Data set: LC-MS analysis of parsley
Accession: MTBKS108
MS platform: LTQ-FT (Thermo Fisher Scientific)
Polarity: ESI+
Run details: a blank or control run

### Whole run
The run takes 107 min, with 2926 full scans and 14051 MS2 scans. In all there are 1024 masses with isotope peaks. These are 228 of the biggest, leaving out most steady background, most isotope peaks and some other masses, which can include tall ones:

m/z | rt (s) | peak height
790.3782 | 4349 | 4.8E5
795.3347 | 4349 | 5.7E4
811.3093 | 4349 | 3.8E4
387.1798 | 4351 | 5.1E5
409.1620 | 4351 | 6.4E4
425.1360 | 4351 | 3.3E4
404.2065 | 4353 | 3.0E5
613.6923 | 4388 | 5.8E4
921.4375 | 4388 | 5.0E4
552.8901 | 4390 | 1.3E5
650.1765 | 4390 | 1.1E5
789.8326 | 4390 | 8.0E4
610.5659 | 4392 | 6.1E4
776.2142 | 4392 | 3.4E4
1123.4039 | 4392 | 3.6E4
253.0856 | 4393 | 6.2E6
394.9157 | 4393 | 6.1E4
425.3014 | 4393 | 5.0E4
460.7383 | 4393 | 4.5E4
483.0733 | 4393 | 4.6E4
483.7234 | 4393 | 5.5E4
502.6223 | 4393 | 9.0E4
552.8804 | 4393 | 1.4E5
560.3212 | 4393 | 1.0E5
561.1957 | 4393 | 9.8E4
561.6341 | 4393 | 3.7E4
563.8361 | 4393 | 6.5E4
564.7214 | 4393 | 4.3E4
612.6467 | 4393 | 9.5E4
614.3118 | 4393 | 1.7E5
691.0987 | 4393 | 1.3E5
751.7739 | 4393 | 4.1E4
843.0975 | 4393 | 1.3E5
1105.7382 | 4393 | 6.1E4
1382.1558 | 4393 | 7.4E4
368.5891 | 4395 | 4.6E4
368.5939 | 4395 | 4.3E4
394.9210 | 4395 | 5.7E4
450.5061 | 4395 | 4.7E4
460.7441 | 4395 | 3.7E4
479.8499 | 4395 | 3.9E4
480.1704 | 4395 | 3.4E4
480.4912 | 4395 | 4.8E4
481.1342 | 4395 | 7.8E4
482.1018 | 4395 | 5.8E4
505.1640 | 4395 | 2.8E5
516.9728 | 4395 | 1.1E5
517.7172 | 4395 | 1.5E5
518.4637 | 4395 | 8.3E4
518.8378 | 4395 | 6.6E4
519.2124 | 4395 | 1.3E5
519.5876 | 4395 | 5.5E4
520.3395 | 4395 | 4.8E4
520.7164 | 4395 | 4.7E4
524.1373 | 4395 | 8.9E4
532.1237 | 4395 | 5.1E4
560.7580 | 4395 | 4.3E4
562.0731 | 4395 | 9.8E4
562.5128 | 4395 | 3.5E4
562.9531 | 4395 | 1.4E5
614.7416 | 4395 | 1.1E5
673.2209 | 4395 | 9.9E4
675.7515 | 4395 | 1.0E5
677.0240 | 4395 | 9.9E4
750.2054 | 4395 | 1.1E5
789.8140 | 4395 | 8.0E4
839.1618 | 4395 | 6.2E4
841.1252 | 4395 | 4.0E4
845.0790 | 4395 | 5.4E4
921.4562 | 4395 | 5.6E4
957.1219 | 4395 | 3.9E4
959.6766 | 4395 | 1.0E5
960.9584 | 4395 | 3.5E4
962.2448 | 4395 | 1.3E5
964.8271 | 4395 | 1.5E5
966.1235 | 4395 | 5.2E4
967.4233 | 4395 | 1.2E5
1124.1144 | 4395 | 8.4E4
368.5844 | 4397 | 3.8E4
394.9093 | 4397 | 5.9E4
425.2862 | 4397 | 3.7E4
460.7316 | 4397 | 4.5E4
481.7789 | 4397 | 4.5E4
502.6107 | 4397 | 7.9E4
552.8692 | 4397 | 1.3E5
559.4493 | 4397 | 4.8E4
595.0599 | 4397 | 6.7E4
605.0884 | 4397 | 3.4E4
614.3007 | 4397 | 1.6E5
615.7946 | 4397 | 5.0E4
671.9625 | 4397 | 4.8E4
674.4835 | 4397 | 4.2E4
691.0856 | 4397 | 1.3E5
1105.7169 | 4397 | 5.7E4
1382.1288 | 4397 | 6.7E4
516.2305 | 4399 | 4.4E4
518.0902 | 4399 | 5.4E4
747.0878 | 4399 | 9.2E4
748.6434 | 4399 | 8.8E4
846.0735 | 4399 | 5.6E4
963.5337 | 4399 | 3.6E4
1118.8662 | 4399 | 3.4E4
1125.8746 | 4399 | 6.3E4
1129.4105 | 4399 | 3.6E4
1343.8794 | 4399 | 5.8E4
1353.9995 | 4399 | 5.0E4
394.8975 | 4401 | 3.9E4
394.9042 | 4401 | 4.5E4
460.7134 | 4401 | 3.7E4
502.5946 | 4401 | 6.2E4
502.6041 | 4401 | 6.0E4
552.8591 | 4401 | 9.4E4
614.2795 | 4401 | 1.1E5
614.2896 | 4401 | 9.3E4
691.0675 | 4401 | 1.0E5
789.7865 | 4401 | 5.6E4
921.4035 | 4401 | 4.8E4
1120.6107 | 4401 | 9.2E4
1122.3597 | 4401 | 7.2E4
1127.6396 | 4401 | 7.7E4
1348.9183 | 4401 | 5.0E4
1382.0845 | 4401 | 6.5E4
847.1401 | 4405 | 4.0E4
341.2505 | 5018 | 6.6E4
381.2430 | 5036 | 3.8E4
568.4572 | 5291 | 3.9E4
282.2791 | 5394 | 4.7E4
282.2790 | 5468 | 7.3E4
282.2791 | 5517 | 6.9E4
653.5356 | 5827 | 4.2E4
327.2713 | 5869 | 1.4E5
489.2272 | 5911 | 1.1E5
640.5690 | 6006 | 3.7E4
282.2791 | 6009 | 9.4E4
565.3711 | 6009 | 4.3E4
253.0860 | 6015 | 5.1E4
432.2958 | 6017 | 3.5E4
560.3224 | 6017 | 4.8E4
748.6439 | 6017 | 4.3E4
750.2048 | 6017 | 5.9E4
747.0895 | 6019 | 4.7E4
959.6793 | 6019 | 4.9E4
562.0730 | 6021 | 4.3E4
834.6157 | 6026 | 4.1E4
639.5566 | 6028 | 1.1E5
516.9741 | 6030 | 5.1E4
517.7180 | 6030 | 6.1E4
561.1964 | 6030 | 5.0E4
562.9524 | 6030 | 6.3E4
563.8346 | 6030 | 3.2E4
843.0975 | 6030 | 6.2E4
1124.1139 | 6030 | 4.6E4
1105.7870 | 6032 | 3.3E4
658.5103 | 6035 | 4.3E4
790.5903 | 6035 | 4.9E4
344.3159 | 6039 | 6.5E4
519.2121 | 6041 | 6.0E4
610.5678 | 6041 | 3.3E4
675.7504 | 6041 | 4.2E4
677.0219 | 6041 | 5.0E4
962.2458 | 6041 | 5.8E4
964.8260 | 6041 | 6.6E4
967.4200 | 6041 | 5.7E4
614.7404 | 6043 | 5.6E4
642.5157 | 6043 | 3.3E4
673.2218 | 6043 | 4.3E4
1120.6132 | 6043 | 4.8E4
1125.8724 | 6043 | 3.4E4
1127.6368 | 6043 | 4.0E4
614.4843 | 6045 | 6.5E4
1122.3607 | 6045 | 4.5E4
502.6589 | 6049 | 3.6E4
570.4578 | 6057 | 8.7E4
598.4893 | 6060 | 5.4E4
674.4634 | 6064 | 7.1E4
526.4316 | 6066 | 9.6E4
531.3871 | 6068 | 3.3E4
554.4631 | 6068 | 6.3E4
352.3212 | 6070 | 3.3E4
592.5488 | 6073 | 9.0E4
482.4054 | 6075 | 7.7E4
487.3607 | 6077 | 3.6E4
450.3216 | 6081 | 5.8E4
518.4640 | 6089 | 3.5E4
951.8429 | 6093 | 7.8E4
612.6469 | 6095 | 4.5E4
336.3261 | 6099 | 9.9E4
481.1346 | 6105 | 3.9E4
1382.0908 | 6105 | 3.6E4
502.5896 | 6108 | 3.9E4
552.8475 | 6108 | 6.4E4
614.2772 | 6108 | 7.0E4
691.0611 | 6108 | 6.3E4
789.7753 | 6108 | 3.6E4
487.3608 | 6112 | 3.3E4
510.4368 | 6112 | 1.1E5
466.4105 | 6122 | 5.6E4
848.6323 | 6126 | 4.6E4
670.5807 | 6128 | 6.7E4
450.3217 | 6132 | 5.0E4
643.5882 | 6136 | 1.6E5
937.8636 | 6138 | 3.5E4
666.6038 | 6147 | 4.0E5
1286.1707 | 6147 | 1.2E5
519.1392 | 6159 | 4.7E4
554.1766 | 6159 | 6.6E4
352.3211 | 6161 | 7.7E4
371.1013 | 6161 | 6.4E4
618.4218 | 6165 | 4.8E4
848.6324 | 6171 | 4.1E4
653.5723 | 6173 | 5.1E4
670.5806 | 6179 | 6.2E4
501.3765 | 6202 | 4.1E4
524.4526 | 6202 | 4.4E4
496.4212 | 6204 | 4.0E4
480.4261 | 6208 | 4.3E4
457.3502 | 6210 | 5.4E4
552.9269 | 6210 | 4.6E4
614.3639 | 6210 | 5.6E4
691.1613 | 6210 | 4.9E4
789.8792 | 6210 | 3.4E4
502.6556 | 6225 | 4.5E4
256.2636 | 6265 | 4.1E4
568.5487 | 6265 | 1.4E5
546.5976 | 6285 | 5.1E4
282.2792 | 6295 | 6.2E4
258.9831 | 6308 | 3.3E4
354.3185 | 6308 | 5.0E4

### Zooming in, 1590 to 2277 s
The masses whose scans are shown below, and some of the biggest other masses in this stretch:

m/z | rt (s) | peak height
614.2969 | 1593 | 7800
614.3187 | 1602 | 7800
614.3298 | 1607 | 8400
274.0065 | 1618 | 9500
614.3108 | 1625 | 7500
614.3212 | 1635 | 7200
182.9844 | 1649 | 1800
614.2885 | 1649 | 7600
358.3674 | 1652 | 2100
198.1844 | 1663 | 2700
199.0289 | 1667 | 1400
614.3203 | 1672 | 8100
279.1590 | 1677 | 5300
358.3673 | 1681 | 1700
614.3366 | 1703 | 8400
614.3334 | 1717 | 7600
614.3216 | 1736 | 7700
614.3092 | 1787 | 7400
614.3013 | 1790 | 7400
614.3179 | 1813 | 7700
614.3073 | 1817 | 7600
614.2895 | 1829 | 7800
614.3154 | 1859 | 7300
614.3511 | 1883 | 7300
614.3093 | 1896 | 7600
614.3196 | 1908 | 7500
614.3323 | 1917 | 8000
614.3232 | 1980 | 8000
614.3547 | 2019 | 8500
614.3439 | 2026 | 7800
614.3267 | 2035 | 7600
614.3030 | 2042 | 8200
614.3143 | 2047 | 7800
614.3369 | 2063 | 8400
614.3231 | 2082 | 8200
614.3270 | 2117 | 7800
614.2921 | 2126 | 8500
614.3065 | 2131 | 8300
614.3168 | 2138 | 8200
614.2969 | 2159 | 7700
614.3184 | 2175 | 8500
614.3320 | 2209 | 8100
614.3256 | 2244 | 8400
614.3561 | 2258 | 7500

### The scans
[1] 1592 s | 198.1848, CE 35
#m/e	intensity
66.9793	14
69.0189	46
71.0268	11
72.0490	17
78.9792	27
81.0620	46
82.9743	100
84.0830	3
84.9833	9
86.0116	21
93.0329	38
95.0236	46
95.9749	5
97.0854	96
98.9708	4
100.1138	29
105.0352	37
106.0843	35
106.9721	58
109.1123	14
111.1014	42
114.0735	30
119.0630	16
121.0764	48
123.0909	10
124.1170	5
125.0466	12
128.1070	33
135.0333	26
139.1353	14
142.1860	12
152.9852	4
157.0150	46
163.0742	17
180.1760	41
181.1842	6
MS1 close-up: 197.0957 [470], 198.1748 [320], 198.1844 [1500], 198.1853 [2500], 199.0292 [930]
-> Tentative composition C12H24NO+. This scan alone may not settle the call. Much of the strong signal is not assigned to this ion.

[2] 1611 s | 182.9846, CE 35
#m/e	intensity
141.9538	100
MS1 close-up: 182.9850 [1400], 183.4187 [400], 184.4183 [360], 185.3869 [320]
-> Likely inorganic or metal-containing ion. (p = 0.65)

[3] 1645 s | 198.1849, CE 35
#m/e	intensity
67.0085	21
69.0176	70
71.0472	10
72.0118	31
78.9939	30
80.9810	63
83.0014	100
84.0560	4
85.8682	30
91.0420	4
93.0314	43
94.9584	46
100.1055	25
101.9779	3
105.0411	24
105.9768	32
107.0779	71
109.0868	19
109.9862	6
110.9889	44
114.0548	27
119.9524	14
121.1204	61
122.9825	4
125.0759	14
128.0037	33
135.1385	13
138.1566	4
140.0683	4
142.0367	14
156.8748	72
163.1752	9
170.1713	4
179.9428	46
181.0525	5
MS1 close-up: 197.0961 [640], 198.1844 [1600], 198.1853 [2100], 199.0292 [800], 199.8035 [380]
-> Tentative composition C12H24NO+. Much of the strong signal is not assigned to this ion.

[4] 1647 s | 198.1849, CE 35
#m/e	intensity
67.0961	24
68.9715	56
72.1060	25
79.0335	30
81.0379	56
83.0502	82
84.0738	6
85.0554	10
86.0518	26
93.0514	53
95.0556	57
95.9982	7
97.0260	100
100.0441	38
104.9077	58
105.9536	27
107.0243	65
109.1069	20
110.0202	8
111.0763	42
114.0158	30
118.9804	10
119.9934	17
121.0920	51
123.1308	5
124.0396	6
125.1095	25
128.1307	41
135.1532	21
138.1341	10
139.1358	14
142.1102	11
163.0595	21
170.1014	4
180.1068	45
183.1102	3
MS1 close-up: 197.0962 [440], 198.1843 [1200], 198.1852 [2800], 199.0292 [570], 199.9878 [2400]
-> Tentative composition C12H24NO+. Much of the strong signal is not assigned to this ion.

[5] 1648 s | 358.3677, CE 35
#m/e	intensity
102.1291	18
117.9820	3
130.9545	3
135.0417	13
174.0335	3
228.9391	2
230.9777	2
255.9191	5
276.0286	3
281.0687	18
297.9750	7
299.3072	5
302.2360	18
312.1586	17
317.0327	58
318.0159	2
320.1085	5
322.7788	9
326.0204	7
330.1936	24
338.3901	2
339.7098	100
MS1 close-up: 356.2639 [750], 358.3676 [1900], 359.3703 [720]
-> Tentative composition C22H48NO2+. Much of the strong signal is not assigned to this ion.

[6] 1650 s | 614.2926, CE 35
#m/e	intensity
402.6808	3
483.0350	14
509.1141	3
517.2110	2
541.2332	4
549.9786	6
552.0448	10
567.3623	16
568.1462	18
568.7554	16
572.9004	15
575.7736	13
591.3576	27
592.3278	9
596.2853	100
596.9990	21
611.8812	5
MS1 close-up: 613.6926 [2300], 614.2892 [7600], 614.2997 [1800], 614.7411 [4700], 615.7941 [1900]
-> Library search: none. Tentative formulas, best first: C31H45NNaO10+, score 0.17. The spectrum may be mixed.

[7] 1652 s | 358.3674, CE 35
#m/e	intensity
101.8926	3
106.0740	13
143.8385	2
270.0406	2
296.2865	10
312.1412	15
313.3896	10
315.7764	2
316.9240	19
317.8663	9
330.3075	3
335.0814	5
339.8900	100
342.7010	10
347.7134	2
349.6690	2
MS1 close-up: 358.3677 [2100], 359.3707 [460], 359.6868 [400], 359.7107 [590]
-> Tentative composition C22H48NO2+. Much of the strong signal is not assigned to this ion.

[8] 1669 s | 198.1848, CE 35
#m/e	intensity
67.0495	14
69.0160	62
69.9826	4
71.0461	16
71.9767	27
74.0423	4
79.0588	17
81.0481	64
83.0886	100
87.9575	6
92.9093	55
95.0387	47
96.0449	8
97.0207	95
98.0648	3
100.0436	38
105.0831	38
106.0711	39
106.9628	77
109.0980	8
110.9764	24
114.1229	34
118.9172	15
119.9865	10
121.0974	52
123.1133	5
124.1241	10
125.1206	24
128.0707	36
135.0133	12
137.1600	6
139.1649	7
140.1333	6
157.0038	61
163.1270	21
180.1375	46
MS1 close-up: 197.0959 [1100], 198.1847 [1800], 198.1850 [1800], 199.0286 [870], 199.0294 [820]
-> Tentative composition C12H24NO+. Much of the strong signal is not assigned to this ion.

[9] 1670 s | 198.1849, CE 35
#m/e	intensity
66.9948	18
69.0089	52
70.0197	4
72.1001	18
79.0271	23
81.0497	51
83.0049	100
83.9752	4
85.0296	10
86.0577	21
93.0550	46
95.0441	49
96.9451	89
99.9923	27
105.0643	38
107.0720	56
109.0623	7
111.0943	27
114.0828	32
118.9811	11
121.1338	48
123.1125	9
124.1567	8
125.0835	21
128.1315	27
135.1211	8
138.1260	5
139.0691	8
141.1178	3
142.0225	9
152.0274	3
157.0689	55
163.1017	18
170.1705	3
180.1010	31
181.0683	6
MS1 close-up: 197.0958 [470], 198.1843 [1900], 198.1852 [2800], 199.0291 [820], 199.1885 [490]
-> Tentative composition C12H24NO+. This scan alone may not settle the call. Much of the strong signal is not assigned to this ion.

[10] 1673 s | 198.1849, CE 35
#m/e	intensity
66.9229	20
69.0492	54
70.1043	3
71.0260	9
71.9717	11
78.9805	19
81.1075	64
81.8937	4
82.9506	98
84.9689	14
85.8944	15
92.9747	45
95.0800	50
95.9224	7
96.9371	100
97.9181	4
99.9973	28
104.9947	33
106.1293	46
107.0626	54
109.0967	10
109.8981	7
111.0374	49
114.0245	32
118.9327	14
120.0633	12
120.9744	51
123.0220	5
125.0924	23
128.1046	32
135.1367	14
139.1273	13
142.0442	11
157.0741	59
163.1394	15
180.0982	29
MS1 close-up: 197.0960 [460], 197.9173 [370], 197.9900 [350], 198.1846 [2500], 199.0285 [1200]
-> Tentative composition C12H24NO+. This scan alone may not settle the call. Much of the strong signal is not assigned to this ion.

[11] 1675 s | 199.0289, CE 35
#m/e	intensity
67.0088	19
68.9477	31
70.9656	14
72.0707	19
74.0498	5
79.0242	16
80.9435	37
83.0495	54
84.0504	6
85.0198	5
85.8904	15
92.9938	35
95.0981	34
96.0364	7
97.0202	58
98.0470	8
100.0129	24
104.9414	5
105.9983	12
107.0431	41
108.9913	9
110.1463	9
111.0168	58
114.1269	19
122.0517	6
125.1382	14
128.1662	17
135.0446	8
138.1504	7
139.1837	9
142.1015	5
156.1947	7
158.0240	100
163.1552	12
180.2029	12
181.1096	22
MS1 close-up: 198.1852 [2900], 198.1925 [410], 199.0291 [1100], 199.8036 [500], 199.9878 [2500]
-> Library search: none. No formula scored well. Fragments with one fitting formula: 83.0495 C5H7O+.

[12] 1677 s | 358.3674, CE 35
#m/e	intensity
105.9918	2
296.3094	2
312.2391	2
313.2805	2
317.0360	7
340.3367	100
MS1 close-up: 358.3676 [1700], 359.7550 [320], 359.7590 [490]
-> Tentative composition C22H48NO2+.

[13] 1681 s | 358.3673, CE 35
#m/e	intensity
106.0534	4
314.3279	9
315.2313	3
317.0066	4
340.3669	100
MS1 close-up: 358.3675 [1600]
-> Tentative composition C22H48NO2+. Much of the strong signal is not assigned to this ion.

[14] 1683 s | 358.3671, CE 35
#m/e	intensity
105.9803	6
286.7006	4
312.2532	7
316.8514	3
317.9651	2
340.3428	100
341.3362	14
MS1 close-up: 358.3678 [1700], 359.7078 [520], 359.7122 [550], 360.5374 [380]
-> Tentative composition C22H48NO2+. Much of the strong signal is not assigned to this ion.

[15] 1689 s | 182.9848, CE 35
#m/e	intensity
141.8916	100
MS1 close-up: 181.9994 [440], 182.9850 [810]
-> Likely inorganic or metal-containing ion. (p = 0.65)

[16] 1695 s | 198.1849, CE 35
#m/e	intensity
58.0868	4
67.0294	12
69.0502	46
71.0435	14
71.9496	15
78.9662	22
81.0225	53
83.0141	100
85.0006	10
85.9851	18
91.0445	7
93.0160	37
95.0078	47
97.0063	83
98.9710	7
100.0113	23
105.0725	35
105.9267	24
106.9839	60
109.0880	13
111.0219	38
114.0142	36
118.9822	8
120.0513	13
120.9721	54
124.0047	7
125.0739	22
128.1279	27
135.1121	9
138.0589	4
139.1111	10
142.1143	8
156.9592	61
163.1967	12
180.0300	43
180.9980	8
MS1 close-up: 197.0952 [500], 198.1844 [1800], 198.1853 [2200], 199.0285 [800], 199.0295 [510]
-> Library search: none. No formula scored well. The spectrum may be mixed.

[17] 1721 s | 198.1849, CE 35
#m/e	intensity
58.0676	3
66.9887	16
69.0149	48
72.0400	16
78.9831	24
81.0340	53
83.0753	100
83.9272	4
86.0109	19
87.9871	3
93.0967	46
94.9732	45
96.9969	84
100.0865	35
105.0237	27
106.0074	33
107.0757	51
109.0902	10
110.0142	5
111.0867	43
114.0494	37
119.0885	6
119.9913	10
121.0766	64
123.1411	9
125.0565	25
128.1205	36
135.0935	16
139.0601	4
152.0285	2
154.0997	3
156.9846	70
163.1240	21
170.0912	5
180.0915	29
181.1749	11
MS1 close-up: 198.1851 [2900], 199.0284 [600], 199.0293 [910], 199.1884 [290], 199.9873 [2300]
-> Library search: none. No formula scored well.

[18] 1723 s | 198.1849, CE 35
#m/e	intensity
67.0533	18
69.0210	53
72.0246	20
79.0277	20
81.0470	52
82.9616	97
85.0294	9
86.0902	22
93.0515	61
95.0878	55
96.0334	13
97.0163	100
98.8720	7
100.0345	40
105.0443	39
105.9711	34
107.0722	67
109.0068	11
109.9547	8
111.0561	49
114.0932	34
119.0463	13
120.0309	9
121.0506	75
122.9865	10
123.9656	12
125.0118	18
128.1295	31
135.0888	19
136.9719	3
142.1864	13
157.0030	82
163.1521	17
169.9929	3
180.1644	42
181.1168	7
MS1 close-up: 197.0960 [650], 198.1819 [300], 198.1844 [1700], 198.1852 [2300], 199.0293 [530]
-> Tentative composition C12H24NO+. Much of the strong signal is not assigned to this ion. The spectrum may be mixed.

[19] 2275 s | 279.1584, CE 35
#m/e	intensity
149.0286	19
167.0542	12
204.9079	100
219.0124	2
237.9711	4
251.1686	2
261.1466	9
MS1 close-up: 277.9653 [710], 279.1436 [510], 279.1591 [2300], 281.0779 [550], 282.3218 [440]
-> Tentative composition C16H23O4+. This spectrum alone may not be enough to confirm it. Much of the strong signal is not assigned to this ion.

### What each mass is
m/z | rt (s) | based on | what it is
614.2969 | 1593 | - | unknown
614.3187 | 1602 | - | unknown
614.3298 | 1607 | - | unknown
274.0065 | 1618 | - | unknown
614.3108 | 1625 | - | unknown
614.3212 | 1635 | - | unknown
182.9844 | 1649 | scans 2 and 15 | probably an inorganic or metal-containing ion
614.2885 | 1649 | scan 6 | unknown
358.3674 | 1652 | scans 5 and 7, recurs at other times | tentatively C22H48NO2+ (the spectrum may be mixed) (perhaps background, or a peak's tail)
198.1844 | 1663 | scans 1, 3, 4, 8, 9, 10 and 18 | tentatively C12H24NO+ (the spectrum may be mixed)
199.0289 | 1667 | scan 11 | unknown
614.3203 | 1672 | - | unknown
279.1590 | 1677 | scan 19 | tentatively C16H23O4+ (the spectrum may be mixed)
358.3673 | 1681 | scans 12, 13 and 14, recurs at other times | tentatively C22H48NO2+ (perhaps background, or a peak's tail)
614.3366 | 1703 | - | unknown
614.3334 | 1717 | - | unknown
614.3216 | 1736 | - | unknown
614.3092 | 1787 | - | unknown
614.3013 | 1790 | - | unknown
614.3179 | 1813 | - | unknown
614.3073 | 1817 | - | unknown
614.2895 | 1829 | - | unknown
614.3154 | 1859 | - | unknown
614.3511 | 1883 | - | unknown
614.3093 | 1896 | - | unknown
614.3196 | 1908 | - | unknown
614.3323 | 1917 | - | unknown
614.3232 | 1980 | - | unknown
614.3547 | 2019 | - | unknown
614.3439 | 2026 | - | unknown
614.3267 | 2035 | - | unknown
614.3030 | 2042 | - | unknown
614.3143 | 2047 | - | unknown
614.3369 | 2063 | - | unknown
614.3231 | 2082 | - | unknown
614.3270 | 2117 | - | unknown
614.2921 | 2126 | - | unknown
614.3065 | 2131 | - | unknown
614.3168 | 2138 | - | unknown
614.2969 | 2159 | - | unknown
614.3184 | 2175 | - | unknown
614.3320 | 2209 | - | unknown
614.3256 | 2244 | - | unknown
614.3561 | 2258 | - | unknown